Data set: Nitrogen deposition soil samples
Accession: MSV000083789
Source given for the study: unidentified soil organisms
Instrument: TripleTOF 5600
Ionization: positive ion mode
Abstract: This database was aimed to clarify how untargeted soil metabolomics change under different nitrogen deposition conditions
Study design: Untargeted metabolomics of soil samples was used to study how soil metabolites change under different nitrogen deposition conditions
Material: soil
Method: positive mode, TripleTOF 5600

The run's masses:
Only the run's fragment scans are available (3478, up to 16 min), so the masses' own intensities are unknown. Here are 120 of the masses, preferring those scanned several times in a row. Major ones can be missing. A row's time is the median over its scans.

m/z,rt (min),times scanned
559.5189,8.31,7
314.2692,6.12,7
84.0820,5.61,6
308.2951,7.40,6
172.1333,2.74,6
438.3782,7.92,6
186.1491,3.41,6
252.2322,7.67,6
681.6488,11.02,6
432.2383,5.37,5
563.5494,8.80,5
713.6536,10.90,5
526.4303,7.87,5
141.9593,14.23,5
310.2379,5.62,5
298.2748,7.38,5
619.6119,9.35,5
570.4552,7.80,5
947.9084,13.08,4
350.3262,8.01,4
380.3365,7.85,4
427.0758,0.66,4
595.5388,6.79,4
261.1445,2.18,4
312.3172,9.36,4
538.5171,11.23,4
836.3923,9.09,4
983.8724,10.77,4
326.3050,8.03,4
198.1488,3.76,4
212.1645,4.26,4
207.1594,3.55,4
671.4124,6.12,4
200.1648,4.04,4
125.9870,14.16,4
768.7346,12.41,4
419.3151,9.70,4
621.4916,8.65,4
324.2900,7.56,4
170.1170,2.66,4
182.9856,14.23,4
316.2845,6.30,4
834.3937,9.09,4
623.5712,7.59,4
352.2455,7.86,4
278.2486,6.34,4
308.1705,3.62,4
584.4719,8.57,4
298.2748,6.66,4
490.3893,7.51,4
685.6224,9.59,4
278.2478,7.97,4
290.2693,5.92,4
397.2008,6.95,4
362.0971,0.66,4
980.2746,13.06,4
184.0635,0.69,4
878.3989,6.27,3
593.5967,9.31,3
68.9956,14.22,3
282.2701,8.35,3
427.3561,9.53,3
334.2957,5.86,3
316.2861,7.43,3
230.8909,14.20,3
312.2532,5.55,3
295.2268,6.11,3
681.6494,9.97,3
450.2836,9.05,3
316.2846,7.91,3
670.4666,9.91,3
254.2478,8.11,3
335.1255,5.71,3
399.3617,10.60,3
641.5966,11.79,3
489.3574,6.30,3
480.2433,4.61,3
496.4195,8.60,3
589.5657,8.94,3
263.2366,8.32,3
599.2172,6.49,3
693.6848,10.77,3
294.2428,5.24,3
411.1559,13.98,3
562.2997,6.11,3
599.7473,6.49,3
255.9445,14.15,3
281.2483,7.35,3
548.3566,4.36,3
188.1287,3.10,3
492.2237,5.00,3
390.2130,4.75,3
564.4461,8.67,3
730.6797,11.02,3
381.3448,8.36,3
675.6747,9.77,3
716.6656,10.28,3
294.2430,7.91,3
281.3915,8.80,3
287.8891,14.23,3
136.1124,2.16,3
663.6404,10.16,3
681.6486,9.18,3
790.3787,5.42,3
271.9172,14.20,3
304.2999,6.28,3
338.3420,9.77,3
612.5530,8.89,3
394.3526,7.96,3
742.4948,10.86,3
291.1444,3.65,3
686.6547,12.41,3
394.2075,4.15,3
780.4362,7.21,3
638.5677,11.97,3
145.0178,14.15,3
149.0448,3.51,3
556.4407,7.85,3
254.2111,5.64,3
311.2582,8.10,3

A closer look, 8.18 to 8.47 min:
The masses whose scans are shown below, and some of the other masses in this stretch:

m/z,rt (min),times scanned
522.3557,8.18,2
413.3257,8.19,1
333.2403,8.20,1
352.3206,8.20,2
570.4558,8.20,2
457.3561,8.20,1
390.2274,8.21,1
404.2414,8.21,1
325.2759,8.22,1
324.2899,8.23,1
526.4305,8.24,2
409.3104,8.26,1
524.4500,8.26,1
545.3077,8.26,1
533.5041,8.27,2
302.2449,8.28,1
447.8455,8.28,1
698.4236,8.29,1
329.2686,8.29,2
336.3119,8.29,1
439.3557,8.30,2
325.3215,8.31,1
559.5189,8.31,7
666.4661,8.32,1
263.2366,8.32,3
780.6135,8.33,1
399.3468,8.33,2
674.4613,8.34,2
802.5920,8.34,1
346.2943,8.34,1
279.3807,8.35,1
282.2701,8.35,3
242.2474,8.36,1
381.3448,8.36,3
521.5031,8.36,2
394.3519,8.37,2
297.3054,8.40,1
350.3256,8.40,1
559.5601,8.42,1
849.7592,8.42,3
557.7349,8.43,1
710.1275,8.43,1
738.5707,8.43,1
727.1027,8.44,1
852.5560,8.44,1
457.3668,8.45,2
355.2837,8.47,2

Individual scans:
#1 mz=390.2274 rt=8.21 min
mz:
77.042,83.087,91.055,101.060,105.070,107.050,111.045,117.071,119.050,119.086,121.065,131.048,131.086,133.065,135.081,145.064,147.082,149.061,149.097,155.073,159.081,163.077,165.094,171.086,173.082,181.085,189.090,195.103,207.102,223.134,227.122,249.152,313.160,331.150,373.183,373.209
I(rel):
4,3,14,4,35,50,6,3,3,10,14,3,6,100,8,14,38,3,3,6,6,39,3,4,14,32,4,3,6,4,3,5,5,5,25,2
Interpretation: Composition C22H32NO5+; not identified further.
Annotated peaks: 91.055 C7H7+; 101.060 C5H9O2+; 105.070 C8H9+; 107.050 C7H7O+; 111.045 C6H7O2+; 119.086 C9H11+; 121.065 C8H9O+; 131.086 C10H11+; 133.065 C9H9O+; 135.081 C9H11O+; 145.064 C10H9O+; 147.082 C10H11O+; 159.081 C11H11O+; 163.077 C10H11O2+; 173.082 C8H13O4+; 181.085 C10H13O3+; 189.090 C12H13O2+; 207.102 C12H15O3+

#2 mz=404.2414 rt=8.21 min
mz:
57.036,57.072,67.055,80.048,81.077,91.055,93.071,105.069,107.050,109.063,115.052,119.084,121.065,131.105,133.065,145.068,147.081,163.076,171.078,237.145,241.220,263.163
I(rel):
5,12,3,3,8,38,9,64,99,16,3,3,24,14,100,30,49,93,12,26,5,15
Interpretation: Composition C23H34NO5+; not identified further.
Annotated peaks: 91.055 C7H7+; 93.071 C7H9+; 105.069 C8H9+; 107.050 C7H7O+; 121.065 C8H9O+; 131.105 C7H15O2+; 133.065 C9H9O+; 147.081 C10H11O+; 163.076 C10H11O2+; 263.163 C16H23O3+

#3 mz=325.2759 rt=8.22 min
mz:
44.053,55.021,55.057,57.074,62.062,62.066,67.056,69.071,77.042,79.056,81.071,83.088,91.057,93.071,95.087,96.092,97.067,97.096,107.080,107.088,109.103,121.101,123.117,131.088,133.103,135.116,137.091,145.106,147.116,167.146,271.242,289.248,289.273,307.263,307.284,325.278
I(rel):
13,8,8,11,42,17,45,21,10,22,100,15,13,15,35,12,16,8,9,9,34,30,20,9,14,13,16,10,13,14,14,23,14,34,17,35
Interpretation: Composition C20H37O3+; not identified further.
Annotated peaks: 67.056 C5H7+; 69.071 C5H9+; 79.056 C6H7+; 81.071 C6H9+; 93.071 C7H9+; 95.087 C7H11+; 121.101 C9H13+; 123.117 C9H15+; 133.103 C10H13+; 135.116 C10H15+; 147.116 C11H15+; 271.242 C20H31+; 307.263 C20H35O2+

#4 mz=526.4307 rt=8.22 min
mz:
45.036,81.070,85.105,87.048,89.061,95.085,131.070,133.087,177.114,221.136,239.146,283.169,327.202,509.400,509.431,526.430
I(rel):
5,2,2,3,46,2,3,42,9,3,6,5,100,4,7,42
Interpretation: Likely formula C27H56O8 ([M+NH4]+, ion C27H60NO8+).
Annotated peaks: 327.202 C14H31O8+; 509.400 C27H57O8+; 526.430 precursor

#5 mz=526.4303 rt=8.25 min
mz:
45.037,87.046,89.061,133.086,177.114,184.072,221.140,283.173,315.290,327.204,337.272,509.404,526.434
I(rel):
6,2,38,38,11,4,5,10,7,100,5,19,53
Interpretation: Likely formula C27H56O8 ([M+NH4]+, ion C27H60NO8+). Likely class: Organooxygen compounds.
Annotated peaks: 283.173 C12H27O7+; 327.204 C14H31O8+; 509.404 C27H57O8+; 526.434 precursor

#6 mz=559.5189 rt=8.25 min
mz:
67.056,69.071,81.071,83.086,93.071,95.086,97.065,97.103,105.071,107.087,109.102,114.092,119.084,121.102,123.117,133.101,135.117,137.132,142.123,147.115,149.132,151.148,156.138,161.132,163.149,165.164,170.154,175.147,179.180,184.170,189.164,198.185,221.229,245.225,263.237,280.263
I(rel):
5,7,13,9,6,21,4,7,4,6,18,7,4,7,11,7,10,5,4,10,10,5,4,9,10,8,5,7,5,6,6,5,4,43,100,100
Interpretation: Composition C36H67N2O2+; not identified further.
Annotated peaks: 67.056 C5H7+; 69.071 C5H9+; 81.071 C6H9+; 83.086 C6H11+; 93.071 C7H9+; 95.086 C7H11+; 97.103 C7H13+; 107.087 C8H11+; 109.102 C8H13+; 114.092 C6H12NO+; 121.102 C9H13+; 123.117 C9H15+; 133.101 C10H13+; 135.117 C10H15+; 137.132 C10H17+; 142.123 C8H16NO+; 149.132 C11H17+; 151.148 C11H19+; 156.138 C9H18NO+; 161.132 C12H17+; 163.149 C12H19+; 165.164 C12H21+; 170.154 C10H20NO+; 175.147 C13H19+; 179.180 C13H23+; 184.170 C11H22NO+; 189.164 C14H21+; 198.185 C12H24NO+; 245.225 C18H29+; 263.237 C18H31O+; 280.263 C18H34NO+

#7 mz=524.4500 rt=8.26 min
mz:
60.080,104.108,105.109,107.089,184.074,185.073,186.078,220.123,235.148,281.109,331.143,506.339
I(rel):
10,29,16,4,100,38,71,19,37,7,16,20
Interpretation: Low-mass fragments fit 104.108 C5H14NO+, 60.080 C3H10N+. Commonly read as 104.108 (choline), though other structures fit.

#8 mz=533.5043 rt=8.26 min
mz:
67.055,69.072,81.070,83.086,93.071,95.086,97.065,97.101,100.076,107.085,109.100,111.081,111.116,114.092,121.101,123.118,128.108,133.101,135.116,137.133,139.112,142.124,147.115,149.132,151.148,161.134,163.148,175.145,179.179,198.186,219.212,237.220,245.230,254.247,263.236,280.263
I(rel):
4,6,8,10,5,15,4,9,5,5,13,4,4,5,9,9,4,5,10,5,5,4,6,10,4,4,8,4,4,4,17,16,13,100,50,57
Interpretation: Tentative formulas, best first: C34H65N2O2+, score 0.54. Under C34H65N2O2+: peaks explained: 280.263 C18H34NO+, 263.236 C18H31O+, 254.247 C16H32NO+, 237.220 C16H29O+, 219.212 C16H27+, 179.179 C13H23+, 175.145 C8H19N2O2+, 163.148 C12H19+, 149.132 C11H17+, 142.124 C8H16NO+, 139.112 C9H15O+, 137.133 C10H17+, 135.116 C10H15+, 133.101 C10H13+, 123.118 C9H15+, 121.101 C9H13+, 114.092 C6H12NO+, 111.081 C7H11O+, 109.100 C8H13+, 107.085 C8H11+, 100.076 C5H10NO+, 97.101 C7H13+, 95.086 C7H11+, 93.071 C7H9+, 83.086 C6H11+, 81.070 C6H9+.

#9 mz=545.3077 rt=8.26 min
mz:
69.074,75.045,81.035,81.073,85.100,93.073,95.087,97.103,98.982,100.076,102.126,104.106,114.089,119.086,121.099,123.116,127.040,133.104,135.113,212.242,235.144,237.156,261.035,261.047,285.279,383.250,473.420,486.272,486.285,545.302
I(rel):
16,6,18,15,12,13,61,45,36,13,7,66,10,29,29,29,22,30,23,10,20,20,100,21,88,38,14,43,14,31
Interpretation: Low-mass fragments fit 119.086 C9H11+, 104.106 C5H14NO+, 95.087 C7H11+, 85.100 C6H13+, 75.045 C3H7O2+. Commonly read as 104.106 (choline), though other structures fit.

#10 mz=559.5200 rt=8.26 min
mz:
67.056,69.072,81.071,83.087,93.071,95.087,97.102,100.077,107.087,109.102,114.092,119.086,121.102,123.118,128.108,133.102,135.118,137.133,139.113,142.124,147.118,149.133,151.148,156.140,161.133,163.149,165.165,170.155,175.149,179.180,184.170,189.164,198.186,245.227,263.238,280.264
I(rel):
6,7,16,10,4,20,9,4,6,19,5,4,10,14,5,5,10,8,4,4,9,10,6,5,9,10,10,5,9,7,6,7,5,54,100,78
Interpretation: Composition C36H67N2O2+; not identified further.
Annotated peaks: 81.071 C6H9+; 83.087 C6H11+; 93.071 C7H9+; 95.087 C7H11+; 97.102 C7H13+; 107.087 C8H11+; 109.102 C8H13+; 114.092 C6H12NO+; 121.102 C9H13+; 123.118 C9H15+; 128.108 C7H14NO+; 133.102 C10H13+; 135.118 C10H15+; 137.133 C10H17+; 139.113 C9H15O+; 147.118 C11H15+; 149.133 C11H17+; 151.148 C11H19+; 156.140 C9H18NO+; 161.133 C12H17+; 163.149 C12H19+; 165.165 C12H21+; 170.155 C10H20NO+; 175.149 C13H19+; 179.180 C13H23+; 184.170 C11H22NO+; 189.164 C14H21+; 198.186 C12H24NO+; 245.227 C18H29+; 263.238 C18H31O+; 280.264 C18H34NO+

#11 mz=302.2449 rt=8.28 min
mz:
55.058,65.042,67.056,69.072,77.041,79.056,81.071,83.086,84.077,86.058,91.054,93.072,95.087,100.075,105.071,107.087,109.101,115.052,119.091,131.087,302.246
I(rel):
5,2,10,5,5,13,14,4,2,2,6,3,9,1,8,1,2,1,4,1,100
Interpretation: Tentatively the lipid FA 18:2 amide (C18H33NO, [M+Na]+). Another ion of the same compound would help confirm this.
Annotated peaks: 79.056 C6H7+; 81.071 C6H9+; 83.086 C6H11+; 91.054 C7H7+; 95.087 C7H11+; 100.075 C5H10NO+; 105.071 C8H9+; 107.087 C8H11+; 109.101 C8H13+; 131.087 C10H11+; 302.246 precursor

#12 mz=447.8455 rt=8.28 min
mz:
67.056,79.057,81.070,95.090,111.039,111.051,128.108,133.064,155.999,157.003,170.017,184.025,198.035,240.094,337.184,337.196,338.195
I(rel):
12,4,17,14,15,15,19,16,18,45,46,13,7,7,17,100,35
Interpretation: Low-mass fragments fit 81.070 C6H9+, 67.056 C5H7+.

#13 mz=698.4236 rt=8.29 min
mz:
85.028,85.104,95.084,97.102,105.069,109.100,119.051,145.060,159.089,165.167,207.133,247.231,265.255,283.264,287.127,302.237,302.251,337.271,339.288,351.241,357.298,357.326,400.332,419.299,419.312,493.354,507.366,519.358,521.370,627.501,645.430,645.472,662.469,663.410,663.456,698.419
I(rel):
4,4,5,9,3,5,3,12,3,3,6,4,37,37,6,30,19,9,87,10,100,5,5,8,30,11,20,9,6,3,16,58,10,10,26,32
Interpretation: Low-mass fragments fit 145.060 C5H9N2O3+, 97.102 C7H13+.

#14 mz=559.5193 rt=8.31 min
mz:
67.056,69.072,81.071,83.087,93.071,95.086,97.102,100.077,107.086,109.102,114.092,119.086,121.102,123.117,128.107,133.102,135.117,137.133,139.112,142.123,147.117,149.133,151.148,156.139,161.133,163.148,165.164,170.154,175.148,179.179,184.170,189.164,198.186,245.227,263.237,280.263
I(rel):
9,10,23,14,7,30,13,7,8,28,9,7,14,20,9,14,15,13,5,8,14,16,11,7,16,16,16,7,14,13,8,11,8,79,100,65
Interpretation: Appears at about the same time as scan 11, and the two masses fit one molecule, C18H33NO, as [M+Na]+ there and [2M+H]+ here. That would make the ion C36H67N2O2+.
Annotated peaks: 81.071 C6H9+; 83.087 C6H11+; 93.071 C7H9+; 95.086 C7H11+; 97.102 C7H13+; 100.077 C5H10NO+; 107.086 C8H11+; 109.102 C8H13+; 114.092 C6H12NO+; 119.086 C9H11+; 121.102 C9H13+; 123.117 C9H15+; 128.107 C7H14NO+; 133.102 C10H13+; 135.117 C10H15+; 137.133 C10H17+; 139.112 C9H15O+; 142.123 C8H16NO+; 147.117 C11H15+; 149.133 C11H17+; 151.148 C11H19+; 156.139 C9H18NO+; 161.133 C12H17+; 163.148 C12H19+; 165.164 C12H21+; 170.154 C10H20NO+; 175.148 C13H19+; 179.179 C13H23+; 184.170 C11H22NO+; 189.164 C14H21+; 198.186 C12H24NO+; 245.227 C18H29+; 263.237 C18H31O+; 280.263 C18H34NO+

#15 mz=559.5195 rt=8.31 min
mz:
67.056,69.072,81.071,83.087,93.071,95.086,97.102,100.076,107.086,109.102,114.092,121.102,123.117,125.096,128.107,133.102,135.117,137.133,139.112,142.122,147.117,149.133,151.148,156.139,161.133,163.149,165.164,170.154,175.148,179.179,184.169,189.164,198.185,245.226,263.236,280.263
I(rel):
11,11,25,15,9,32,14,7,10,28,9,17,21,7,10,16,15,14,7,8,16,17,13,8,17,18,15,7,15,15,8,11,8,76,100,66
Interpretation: Appears at about the same time as scan 11, and the two masses fit one molecule, C18H33NO, as [M+Na]+ there and [2M+H]+ here. The ion is then C36H67N2O2+.
Annotated peaks: 81.071 C6H9+; 83.087 C6H11+; 93.071 C7H9+; 95.086 C7H11+; 97.102 C7H13+; 100.076 C5H10NO+; 107.086 C8H11+; 109.102 C8H13+; 114.092 C6H12NO+; 121.102 C9H13+; 123.117 C9H15+; 125.096 C8H13O+; 128.107 C7H14NO+; 133.102 C10H13+; 135.117 C10H15+; 137.133 C10H17+; 139.112 C9H15O+; 142.122 C8H16NO+; 147.117 C11H15+; 149.133 C11H17+; 151.148 C11H19+; 156.139 C9H18NO+; 161.133 C12H17+; 163.149 C12H19+; 165.164 C12H21+; 170.154 C10H20NO+; 175.148 C13H19+; 179.179 C13H23+; 184.169 C11H22NO+; 189.164 C14H21+; 198.185 C12H24NO+; 245.226 C18H29+; 263.236 C18H31O+; 280.263 C18H34NO+

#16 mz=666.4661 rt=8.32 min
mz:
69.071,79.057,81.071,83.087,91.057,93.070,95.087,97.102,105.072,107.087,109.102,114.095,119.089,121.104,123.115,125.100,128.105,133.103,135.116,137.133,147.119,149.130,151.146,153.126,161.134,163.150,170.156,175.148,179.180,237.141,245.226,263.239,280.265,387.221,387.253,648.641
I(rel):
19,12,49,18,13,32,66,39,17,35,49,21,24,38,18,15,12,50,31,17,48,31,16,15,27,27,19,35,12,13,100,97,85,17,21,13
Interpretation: Low-mass fragments fit 170.156 C10H20NO+, 163.150 C12H19+, 137.133 C10H17+, 109.102 C8H13+, 97.102 C7H13+, 95.087 C7H11+, 93.070 C7H9+, 83.087 C6H11+, 81.071 C6H9+, 69.071 C5H9+.

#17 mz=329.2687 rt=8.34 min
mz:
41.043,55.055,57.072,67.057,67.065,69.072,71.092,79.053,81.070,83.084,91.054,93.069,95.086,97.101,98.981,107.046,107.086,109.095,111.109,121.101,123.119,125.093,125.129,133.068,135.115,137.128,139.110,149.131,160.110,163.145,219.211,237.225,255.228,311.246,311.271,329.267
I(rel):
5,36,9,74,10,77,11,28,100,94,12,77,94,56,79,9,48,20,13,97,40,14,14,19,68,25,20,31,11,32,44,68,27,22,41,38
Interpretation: [M+H]+ of MG 16:1, C19H36O4.
Annotated peaks: 55.055 C4H7+; 79.053 C6H7+; 81.070 C6H9+; 83.084 C6H11+; 91.054 C7H7+; 93.069 C7H9+; 95.086 C7H11+; 97.101 C7H13+; 107.086 C8H11+; 121.101 C9H13+; 135.115 C10H15+; 219.211 C16H27+; 329.267 precursor

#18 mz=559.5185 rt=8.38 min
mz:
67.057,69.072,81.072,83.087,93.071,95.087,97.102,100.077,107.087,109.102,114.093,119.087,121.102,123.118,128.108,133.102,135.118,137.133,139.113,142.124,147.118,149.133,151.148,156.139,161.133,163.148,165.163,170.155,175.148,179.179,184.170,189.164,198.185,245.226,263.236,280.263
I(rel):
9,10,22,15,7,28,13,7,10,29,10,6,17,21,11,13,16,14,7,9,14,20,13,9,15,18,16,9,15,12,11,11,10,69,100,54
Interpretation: Appears at about the same time as scan 11, and together they fit one molecule, C18H33NO, as [M+Na]+ there and [2M+H]+ here. So this ion is probably C36H67N2O2+.
Annotated peaks: 93.071 C7H9+; 95.087 C7H11+; 97.102 C7H13+; 100.077 C5H10NO+; 107.087 C8H11+; 109.102 C8H13+; 114.093 C6H12NO+; 119.087 C9H11+; 121.102 C9H13+; 123.118 C9H15+; 128.108 C7H14NO+; 133.102 C10H13+; 135.118 C10H15+; 137.133 C10H17+; 139.113 C9H15O+; 142.124 C8H16NO+; 147.118 C11H15+; 149.133 C11H17+; 151.148 C11H19+; 156.139 C9H18NO+; 161.133 C12H17+; 163.148 C12H19+; 165.163 C12H21+; 170.155 C10H20NO+; 175.148 C13H19+; 179.179 C13H23+; 184.170 C11H22NO+; 189.164 C14H21+; 198.185 C12H24NO+; 245.226 C18H29+; 263.236 C18H31O+; 280.263 C18H34NO+

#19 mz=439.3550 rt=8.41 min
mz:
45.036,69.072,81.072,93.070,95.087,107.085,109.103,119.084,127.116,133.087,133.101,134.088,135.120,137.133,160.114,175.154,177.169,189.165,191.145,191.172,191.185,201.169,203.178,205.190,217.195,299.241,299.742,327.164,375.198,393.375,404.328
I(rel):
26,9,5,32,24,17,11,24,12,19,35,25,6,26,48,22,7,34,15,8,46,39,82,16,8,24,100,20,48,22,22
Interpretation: Ion formula probably C30H47O2+. Much of the strong signal is not assigned to this ion.

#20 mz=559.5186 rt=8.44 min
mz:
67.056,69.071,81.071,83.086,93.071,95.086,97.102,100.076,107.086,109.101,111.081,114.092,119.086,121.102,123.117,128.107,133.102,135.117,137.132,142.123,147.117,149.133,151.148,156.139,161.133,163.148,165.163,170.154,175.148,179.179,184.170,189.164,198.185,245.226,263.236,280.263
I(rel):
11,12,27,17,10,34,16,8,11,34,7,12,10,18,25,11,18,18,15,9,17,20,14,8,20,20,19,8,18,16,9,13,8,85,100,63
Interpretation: Appears at about the same time as scan 11, and the two masses fit one molecule, C18H33NO, as [M+Na]+ there and [2M+H]+ here. That would make the ion C36H67N2O2+.
Annotated peaks: 67.056 C5H7+; 69.071 C5H9+; 81.071 C6H9+; 83.086 C6H11+; 93.071 C7H9+; 95.086 C7H11+; 97.102 C7H13+; 100.076 C5H10NO+; 107.086 C8H11+; 109.101 C8H13+; 111.081 C7H11O+; 114.092 C6H12NO+; 119.086 C9H11+; 121.102 C9H13+; 123.117 C9H15+; 128.107 C7H14NO+; 133.102 C10H13+; 135.117 C10H15+; 137.132 C10H17+; 142.123 C8H16NO+; 147.117 C11H15+; 149.133 C11H17+; 151.148 C11H19+; 156.139 C9H18NO+; 161.133 C12H17+; 163.148 C12H19+; 165.163 C12H21+; 170.154 C10H20NO+; 175.148 C13H19+; 179.179 C13H23+; 184.170 C11H22NO+; 189.164 C14H21+; 198.185 C12H24NO+; 245.226 C18H29+; 263.236 C18H31O+; 280.263 C18H34NO+

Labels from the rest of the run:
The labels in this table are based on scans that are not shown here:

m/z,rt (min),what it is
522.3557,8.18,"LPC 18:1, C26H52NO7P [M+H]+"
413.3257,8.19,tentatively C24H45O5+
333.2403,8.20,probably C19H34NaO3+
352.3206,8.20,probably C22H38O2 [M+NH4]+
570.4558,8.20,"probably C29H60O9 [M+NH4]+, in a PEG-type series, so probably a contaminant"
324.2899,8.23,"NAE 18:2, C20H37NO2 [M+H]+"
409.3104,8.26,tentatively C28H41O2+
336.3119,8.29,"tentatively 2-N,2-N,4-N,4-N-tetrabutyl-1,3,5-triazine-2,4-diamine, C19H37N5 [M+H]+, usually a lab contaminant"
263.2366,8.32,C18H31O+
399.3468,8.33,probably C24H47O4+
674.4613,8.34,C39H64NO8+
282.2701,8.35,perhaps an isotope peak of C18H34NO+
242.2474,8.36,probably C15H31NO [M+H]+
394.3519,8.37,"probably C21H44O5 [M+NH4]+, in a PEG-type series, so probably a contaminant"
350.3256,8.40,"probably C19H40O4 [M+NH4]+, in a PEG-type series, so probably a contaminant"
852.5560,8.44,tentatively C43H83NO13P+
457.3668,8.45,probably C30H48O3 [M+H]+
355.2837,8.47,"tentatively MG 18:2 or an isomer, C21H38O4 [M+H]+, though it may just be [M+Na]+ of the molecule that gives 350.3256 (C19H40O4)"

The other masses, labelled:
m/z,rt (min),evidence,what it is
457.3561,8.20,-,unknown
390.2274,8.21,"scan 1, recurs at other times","C22H32NO5+ (perhaps background, or a peak's tail)"
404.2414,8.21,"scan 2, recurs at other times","C23H34NO5+ (perhaps background, or a peak's tail)"
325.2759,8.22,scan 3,C20H37O3+
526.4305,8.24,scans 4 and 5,"probably C27H56O8 [M+NH4]+, in a PEG-type series, so probably a contaminant"
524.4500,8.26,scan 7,unknown
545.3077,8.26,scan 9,unknown
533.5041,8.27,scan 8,unknown
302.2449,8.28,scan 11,"tentatively FA 18:2 amide, C18H33NO [M+Na]+"
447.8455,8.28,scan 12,unknown
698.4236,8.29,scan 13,unknown
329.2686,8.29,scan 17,"MG 16:1, C19H36O4 [M+H]+"
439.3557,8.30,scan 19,tentatively C30H47O2+ (the spectrum may be mixed)
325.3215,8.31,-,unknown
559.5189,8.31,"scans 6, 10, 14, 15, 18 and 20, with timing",probably [2M+H]+ of the molecule that gives 302.2449 (tentatively FA 18:2 amide)
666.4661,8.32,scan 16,unknown
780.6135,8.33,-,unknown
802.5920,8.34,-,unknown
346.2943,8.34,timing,probably [M+NH4]+ of the molecule that gives 329.2686 (MG 16:1)
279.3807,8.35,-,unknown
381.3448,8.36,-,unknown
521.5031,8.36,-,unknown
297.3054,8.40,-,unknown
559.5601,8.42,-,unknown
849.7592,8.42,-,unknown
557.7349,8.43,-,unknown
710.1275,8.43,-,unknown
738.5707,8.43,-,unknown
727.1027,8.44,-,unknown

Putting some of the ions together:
- At 8.28 min, 2 masses probably come from one molecule, tentatively FA 18:2 amide (C18H33NO): 302.2449 [M+Na]+ and 559.5189 [2M+H]+.
- At 8.29 min, 2 masses probably come from one molecule, MG 16:1 (C19H36O4): 329.2686 [M+H]+ and 346.2943 [M+NH4]+.